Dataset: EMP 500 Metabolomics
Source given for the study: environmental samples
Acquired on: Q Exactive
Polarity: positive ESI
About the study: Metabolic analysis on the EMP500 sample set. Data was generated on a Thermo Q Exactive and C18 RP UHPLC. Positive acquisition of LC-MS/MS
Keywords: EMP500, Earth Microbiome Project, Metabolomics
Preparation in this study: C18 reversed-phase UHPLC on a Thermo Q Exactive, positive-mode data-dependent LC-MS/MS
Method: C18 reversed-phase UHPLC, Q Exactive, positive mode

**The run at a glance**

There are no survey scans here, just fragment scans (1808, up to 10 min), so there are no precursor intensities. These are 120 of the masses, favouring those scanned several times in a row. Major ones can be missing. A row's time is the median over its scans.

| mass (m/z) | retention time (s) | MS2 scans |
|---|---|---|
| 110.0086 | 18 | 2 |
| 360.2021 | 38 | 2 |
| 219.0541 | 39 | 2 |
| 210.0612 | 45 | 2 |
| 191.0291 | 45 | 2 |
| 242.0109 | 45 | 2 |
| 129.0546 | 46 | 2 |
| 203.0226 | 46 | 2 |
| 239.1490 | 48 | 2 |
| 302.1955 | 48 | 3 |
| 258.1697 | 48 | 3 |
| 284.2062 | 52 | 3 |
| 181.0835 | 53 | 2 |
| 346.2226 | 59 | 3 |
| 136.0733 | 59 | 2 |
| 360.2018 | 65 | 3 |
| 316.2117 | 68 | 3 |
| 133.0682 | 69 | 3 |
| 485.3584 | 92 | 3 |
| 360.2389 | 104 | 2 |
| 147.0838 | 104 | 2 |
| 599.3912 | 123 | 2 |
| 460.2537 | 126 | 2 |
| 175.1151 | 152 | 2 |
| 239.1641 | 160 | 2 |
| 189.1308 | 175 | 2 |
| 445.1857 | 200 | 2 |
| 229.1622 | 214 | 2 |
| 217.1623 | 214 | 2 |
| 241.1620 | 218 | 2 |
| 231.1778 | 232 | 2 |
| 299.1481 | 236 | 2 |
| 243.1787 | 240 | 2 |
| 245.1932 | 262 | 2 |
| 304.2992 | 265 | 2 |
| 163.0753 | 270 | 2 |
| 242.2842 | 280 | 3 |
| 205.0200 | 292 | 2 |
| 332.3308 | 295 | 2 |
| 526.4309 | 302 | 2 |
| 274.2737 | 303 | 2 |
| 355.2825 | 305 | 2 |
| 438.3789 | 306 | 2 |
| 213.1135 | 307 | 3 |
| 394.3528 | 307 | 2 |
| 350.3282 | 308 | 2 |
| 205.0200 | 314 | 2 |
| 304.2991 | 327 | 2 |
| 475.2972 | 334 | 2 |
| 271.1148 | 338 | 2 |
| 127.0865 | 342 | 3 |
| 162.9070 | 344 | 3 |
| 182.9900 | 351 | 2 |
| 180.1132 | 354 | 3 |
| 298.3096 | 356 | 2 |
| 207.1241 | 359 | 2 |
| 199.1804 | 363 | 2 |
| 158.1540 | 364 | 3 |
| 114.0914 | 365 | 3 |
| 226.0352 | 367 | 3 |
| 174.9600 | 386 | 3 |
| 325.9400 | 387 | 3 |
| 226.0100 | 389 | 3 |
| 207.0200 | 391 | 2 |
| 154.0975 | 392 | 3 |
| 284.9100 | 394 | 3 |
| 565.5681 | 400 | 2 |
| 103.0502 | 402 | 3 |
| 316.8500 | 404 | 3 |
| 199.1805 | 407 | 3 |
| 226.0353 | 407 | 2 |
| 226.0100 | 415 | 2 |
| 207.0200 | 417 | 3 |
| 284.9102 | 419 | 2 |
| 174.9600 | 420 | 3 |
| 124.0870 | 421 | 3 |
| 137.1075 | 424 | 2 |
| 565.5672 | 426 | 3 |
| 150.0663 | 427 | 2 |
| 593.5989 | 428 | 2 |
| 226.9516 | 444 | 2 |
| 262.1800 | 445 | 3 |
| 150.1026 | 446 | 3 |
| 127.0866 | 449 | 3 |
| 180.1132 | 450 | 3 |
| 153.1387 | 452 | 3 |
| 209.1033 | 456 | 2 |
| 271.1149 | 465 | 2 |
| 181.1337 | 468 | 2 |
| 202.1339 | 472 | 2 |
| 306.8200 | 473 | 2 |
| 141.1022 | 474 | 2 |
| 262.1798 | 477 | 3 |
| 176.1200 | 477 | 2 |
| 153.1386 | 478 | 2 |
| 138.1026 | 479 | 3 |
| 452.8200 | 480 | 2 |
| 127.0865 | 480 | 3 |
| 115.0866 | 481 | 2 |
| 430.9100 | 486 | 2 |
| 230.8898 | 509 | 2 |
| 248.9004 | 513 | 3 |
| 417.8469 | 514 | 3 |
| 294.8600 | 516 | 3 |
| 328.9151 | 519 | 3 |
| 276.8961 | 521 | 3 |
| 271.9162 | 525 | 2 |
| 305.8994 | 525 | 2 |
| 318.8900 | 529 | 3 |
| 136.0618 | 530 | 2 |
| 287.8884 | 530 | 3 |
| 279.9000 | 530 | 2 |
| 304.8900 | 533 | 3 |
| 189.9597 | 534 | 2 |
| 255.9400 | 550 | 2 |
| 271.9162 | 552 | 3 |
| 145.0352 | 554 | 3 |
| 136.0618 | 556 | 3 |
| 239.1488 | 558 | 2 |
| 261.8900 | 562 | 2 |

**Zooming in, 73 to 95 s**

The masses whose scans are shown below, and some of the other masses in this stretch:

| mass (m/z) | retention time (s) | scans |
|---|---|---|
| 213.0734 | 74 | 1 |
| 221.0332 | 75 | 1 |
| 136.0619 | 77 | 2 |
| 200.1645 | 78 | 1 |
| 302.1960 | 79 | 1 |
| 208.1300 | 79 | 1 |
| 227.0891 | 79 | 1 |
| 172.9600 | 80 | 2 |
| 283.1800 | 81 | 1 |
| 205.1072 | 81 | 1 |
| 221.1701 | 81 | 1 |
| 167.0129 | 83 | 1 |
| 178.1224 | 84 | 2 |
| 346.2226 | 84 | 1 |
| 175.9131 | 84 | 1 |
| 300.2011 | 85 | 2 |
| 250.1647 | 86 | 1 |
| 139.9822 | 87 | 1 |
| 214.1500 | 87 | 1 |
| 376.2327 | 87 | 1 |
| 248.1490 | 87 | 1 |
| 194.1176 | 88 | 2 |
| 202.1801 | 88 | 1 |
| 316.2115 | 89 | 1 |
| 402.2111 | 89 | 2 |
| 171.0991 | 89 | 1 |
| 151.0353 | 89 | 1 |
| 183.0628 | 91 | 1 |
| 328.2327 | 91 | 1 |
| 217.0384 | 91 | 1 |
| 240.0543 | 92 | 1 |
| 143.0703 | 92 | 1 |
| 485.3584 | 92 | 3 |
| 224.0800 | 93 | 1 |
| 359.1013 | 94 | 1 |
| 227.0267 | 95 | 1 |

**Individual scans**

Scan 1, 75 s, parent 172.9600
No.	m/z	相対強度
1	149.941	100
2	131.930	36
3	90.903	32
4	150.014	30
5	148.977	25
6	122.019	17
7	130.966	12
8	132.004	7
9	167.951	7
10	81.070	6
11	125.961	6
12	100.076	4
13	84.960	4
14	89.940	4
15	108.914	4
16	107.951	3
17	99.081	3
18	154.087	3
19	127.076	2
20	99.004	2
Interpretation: Likely inorganic or metal-containing ion.

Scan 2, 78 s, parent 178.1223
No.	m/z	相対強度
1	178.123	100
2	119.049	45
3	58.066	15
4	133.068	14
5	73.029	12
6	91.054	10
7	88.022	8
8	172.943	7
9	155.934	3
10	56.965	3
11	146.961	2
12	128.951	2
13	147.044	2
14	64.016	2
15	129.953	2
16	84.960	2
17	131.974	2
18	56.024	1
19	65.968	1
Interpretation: Ion formula C11H16NO+; adduct and structure open.
Fragment ions:
- 58.066 C3H8N+
- 91.054 C7H7+ (loss of C4H9NO)
- 119.049 C8H7O+ (loss of C3H9N)
- 178.123 C11H16NO+ precursor
Structure candidates for C11H16NO [M]+, most likely first:
- trimethyl(phenacyl)azanium, C[N+](C)(C)CC(=O)c1ccccc1 40%
- (2-formylphenyl)methyl-trimethylazanium, C[N+](C)(C)Cc1ccccc1C=O 14%
- (3-formylphenyl)methyl-trimethylazanium, C[N+](C)(C)Cc1cccc(C=O)c1 10%
- (4-formylphenyl)methyl-trimethylazanium, C[N+](C)(C)Cc1ccc(C=O)cc1 3%
- none of these 33%

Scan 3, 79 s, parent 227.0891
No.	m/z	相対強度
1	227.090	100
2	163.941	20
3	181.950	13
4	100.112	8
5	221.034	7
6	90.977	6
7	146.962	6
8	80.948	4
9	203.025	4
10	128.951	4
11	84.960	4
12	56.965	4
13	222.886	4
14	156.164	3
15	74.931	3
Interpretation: Ion formula C9H16NaO5+; adduct and structure open. Another ion of the same compound would help confirm this.

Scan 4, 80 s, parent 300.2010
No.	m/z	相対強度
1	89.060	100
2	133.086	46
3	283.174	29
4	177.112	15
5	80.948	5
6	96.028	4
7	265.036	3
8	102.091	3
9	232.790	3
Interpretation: C12H26O7, seen as [M+NH4]+; assigned to Hexaethylene glycol, OCCOCCOCCOCCOCCOCCO. Likely class: Organooxygen compounds.
Fragment ions:
- 89.060 C4H9O2+ from *CCOCCO
- 133.086 C6H13O3+ from *CCOCCOCCO
- 283.174 C12H27O7+ (loss of NH3)
Structure candidates for C12H26O7 [M+NH4]+, most likely first:
- Hexaethylene glycol, OCCOCCOCCOCCOCCOCCO 93%
- none of these 7%

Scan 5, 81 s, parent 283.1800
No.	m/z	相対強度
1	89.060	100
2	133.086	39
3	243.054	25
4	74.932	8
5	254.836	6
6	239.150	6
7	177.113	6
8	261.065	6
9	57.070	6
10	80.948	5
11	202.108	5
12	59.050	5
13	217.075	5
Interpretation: Small ions: 89.060 C4H9O2+, 57.070 C4H9+. Formula: undetermined. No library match.

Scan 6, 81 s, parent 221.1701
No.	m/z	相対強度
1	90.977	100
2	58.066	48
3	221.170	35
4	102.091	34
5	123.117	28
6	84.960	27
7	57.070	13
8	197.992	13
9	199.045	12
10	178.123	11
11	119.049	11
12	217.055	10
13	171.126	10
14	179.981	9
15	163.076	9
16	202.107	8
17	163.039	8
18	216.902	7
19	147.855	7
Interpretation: Small ions: 58.066 C3H8N+, 57.070 C4H9+. Formula: undetermined. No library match.

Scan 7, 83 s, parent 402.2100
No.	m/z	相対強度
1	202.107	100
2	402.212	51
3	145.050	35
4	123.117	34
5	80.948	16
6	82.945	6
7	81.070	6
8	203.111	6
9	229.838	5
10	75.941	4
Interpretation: Likely formula C19H31NO8 ([M+H]+, ion C19H32NO8+). Likely class: Carboxylic acids and derivatives.
Fragment ions:
- 81.070 C6H9+
- 123.117 C9H15+
- 145.050 C6H9O4+
- 202.107 C9H16NO4+
- 402.212 C19H32NO8+ precursor
Structure candidates for C19H31NO8 [M+H]+, most likely first:
- CC1(C)CC(OC(=O)CCC(=O)O)CC(C)(C)N1CCOC(=O)CCC(=O)O (in silico) 22%
- none of these 78%

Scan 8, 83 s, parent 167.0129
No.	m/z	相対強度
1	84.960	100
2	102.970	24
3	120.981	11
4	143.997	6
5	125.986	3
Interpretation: Likely inorganic or metal-containing ion.

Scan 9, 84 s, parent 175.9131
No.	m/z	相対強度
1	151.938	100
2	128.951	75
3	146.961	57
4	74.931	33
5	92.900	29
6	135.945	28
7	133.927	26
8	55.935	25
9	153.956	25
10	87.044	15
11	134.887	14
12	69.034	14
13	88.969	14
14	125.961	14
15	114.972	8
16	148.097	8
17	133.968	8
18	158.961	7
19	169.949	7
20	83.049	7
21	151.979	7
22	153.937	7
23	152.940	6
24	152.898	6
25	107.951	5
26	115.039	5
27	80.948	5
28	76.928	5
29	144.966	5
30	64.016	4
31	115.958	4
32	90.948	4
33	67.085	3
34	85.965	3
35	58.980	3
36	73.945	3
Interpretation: Likely inorganic or metal-containing ion.

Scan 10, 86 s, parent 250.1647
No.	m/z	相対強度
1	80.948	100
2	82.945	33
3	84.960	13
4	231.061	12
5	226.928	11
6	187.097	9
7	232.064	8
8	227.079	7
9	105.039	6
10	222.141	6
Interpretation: Ion formula C11H24NO5+; adduct and structure open. Another ion of the same compound would help confirm this. Much of the strong signal is not assigned to this ion.

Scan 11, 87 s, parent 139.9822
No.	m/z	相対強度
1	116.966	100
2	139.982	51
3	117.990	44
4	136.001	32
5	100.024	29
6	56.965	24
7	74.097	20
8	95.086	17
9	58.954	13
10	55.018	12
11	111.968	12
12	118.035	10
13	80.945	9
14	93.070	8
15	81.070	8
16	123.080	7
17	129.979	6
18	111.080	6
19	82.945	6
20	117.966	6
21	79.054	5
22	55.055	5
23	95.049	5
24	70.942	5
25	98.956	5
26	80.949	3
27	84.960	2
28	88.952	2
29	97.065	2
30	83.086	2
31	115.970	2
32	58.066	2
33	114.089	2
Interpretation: Formula: undetermined. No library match.

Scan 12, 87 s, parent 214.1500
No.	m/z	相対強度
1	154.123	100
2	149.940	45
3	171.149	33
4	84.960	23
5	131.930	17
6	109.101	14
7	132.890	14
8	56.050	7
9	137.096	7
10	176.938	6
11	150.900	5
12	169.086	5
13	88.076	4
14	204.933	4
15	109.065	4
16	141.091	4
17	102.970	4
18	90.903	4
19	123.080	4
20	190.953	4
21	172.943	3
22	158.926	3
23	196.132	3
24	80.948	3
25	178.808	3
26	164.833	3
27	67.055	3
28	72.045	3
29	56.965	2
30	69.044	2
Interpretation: Formula: undetermined. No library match.

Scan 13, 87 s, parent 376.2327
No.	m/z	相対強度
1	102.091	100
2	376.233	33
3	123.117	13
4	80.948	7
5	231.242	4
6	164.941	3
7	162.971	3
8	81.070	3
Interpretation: Small ions: 123.117 C9H15+, 102.091 C5H12NO+. Tentative formulas, best first: C18H34NO7+, score 0.34. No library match.

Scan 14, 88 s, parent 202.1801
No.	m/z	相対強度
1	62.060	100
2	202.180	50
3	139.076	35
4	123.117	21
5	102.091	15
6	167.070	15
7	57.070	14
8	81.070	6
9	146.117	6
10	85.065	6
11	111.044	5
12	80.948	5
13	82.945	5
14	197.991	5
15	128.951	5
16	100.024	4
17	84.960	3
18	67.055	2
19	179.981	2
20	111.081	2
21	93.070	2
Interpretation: [M+H]+ of C11H23NO2, probably 4-Hydroxy-1-(2-hydroxyethyl)-2,2,6,6-tetramethylpiperidine, CC1(C)CC(O)CC(C)(C)N1CCO.
Fragment ions:
- 57.070 C4H9+
- 62.060 C2H8NO+
- 81.070 C6H9+
- 85.065 C5H9O+
- 102.091 C5H12NO+
- 123.117 C9H15+
- 146.117 C7H16NO2+ (loss of C4H8)
- 202.180 C11H24NO2+ precursor
Structure candidates for C11H23NO2 [M+H]+, most likely first:
- 4-Hydroxy-1-(2-hydroxyethyl)-2,2,6,6-tetramethylpiperidine, CC1(C)CC(O)CC(C)(C)N1CCO 81%
- none of these 19%

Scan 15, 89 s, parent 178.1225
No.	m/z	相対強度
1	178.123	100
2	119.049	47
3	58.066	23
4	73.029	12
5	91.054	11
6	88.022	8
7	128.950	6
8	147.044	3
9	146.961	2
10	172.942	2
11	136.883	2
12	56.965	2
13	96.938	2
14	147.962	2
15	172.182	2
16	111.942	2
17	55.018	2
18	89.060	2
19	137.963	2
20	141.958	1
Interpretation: Ion formula C11H16NO+; adduct and structure open.
Fragment ions:
- 58.066 C3H8N+
- 91.054 C7H7+ (loss of C4H9NO)
- 119.049 C8H7O+ (loss of C3H9N)
- 178.123 C11H16NO+ precursor
Structure candidates for C11H16NO [M]+, most likely first:
- trimethyl(phenacyl)azanium, C[N+](C)(C)CC(=O)c1ccccc1 40%
- (2-formylphenyl)methyl-trimethylazanium, C[N+](C)(C)Cc1ccccc1C=O 14%
- (3-formylphenyl)methyl-trimethylazanium, C[N+](C)(C)Cc1cccc(C=O)c1 10%
- (4-formylphenyl)methyl-trimethylazanium, C[N+](C)(C)Cc1ccc(C=O)cc1 3%
- none of these 33%

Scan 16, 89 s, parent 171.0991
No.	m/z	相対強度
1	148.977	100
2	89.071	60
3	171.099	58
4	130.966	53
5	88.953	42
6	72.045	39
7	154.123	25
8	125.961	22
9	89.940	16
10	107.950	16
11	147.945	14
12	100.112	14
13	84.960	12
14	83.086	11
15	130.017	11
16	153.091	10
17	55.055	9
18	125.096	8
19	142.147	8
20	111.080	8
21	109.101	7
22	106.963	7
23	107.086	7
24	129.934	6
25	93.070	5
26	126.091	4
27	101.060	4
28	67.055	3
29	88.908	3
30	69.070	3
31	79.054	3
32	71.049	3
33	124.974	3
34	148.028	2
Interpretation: Ion formula C7H16NaO3+; adduct and structure open. Another ion of the same compound would help confirm this. Much of the strong signal is not assigned to this ion.

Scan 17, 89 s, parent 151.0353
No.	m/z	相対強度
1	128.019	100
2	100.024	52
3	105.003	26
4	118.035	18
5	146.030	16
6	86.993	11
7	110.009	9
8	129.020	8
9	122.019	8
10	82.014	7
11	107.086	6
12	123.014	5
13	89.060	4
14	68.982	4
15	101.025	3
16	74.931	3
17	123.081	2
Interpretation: Reads as magnesium adduct ion (MgC5H7N2O2+).

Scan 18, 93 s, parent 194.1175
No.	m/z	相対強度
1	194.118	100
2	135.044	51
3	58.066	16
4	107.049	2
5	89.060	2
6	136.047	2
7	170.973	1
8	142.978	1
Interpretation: Likely formula C11H16NO2 ([M]+, ion C11H16NO2+).
Fragment ions:
- 58.066 C3H8N+
- 107.049 C7H7O+ (loss of C4H9NO)
- 135.044 C8H7O2+ (loss of C3H9N)
- 194.118 C11H16NO2+ precursor
Structure candidates for C11H16NO2 [M]+, most likely first:
- (4-carboxyphenyl)methyl-trimethylazanium, C[N+](C)(C)Cc1ccc(C(=O)O)cc1 57%
- (3-carboxyphenyl)methyl-trimethylazanium, C[N+](C)(C)Cc1cccc(C(=O)O)c1 6%
- none of these 37%

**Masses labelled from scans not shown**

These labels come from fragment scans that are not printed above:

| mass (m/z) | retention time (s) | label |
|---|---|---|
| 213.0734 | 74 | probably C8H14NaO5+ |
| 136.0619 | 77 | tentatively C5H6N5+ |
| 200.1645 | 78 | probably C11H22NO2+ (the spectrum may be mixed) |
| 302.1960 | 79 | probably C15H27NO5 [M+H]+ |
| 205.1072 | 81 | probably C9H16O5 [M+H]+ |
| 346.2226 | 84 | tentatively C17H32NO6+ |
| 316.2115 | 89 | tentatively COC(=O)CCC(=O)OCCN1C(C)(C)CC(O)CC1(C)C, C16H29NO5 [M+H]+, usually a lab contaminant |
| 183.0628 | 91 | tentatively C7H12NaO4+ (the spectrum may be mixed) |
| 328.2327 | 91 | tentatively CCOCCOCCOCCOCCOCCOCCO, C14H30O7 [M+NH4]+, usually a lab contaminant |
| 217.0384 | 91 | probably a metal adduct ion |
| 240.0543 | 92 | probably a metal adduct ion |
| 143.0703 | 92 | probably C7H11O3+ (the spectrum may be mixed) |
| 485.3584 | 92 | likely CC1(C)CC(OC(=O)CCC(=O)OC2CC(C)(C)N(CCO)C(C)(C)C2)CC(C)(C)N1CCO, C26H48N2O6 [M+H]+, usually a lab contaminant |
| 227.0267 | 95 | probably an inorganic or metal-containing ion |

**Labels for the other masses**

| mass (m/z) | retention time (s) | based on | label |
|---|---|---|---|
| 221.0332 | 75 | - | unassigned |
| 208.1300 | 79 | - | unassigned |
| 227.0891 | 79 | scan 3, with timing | probably [M+Na]+ of the molecule that gives 205.1072 (C9H16O5) |
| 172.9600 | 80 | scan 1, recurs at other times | probably an inorganic or metal-containing ion (perhaps background, or a peak's tail) |
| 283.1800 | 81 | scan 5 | unassigned |
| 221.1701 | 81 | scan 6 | unassigned |
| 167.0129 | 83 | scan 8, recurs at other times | probably an inorganic or metal-containing ion (perhaps background, or a peak's tail) |
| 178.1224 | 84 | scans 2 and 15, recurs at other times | C11H16NO+ (perhaps background, or a peak's tail) |
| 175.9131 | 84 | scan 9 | probably an inorganic or metal-containing ion |
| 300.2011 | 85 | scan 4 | Hexaethylene glycol, C12H26O7 [M+NH4]+, usually a lab contaminant |
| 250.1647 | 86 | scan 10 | probably C11H24NO5+ (the spectrum may be mixed) |
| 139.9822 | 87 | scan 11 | unassigned |
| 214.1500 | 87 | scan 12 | unassigned |
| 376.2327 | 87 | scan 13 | unassigned |
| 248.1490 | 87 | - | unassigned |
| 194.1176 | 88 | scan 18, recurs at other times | probably C11H16NO2 [M]+ (perhaps background, or a peak's tail) |
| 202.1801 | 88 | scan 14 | likely 4-Hydroxy-1-(2-hydroxyethyl)-2,2,6,6-tetramethylpiperidine, C11H23NO2 [M+H]+, usually a lab contaminant |
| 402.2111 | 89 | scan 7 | probably C19H31NO8 [M+H]+ |
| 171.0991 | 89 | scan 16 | probably C7H16NaO3+ (the spectrum may be mixed) |
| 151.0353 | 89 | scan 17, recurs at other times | probably a magnesium adduct ion (perhaps background, or a peak's tail) |
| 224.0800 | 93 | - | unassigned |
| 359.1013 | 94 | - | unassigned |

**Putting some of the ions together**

- At 81 s, 2 masses probably come from one molecule, C9H16O5: 205.1072 [M+H]+ and 227.0891 [M+Na]+.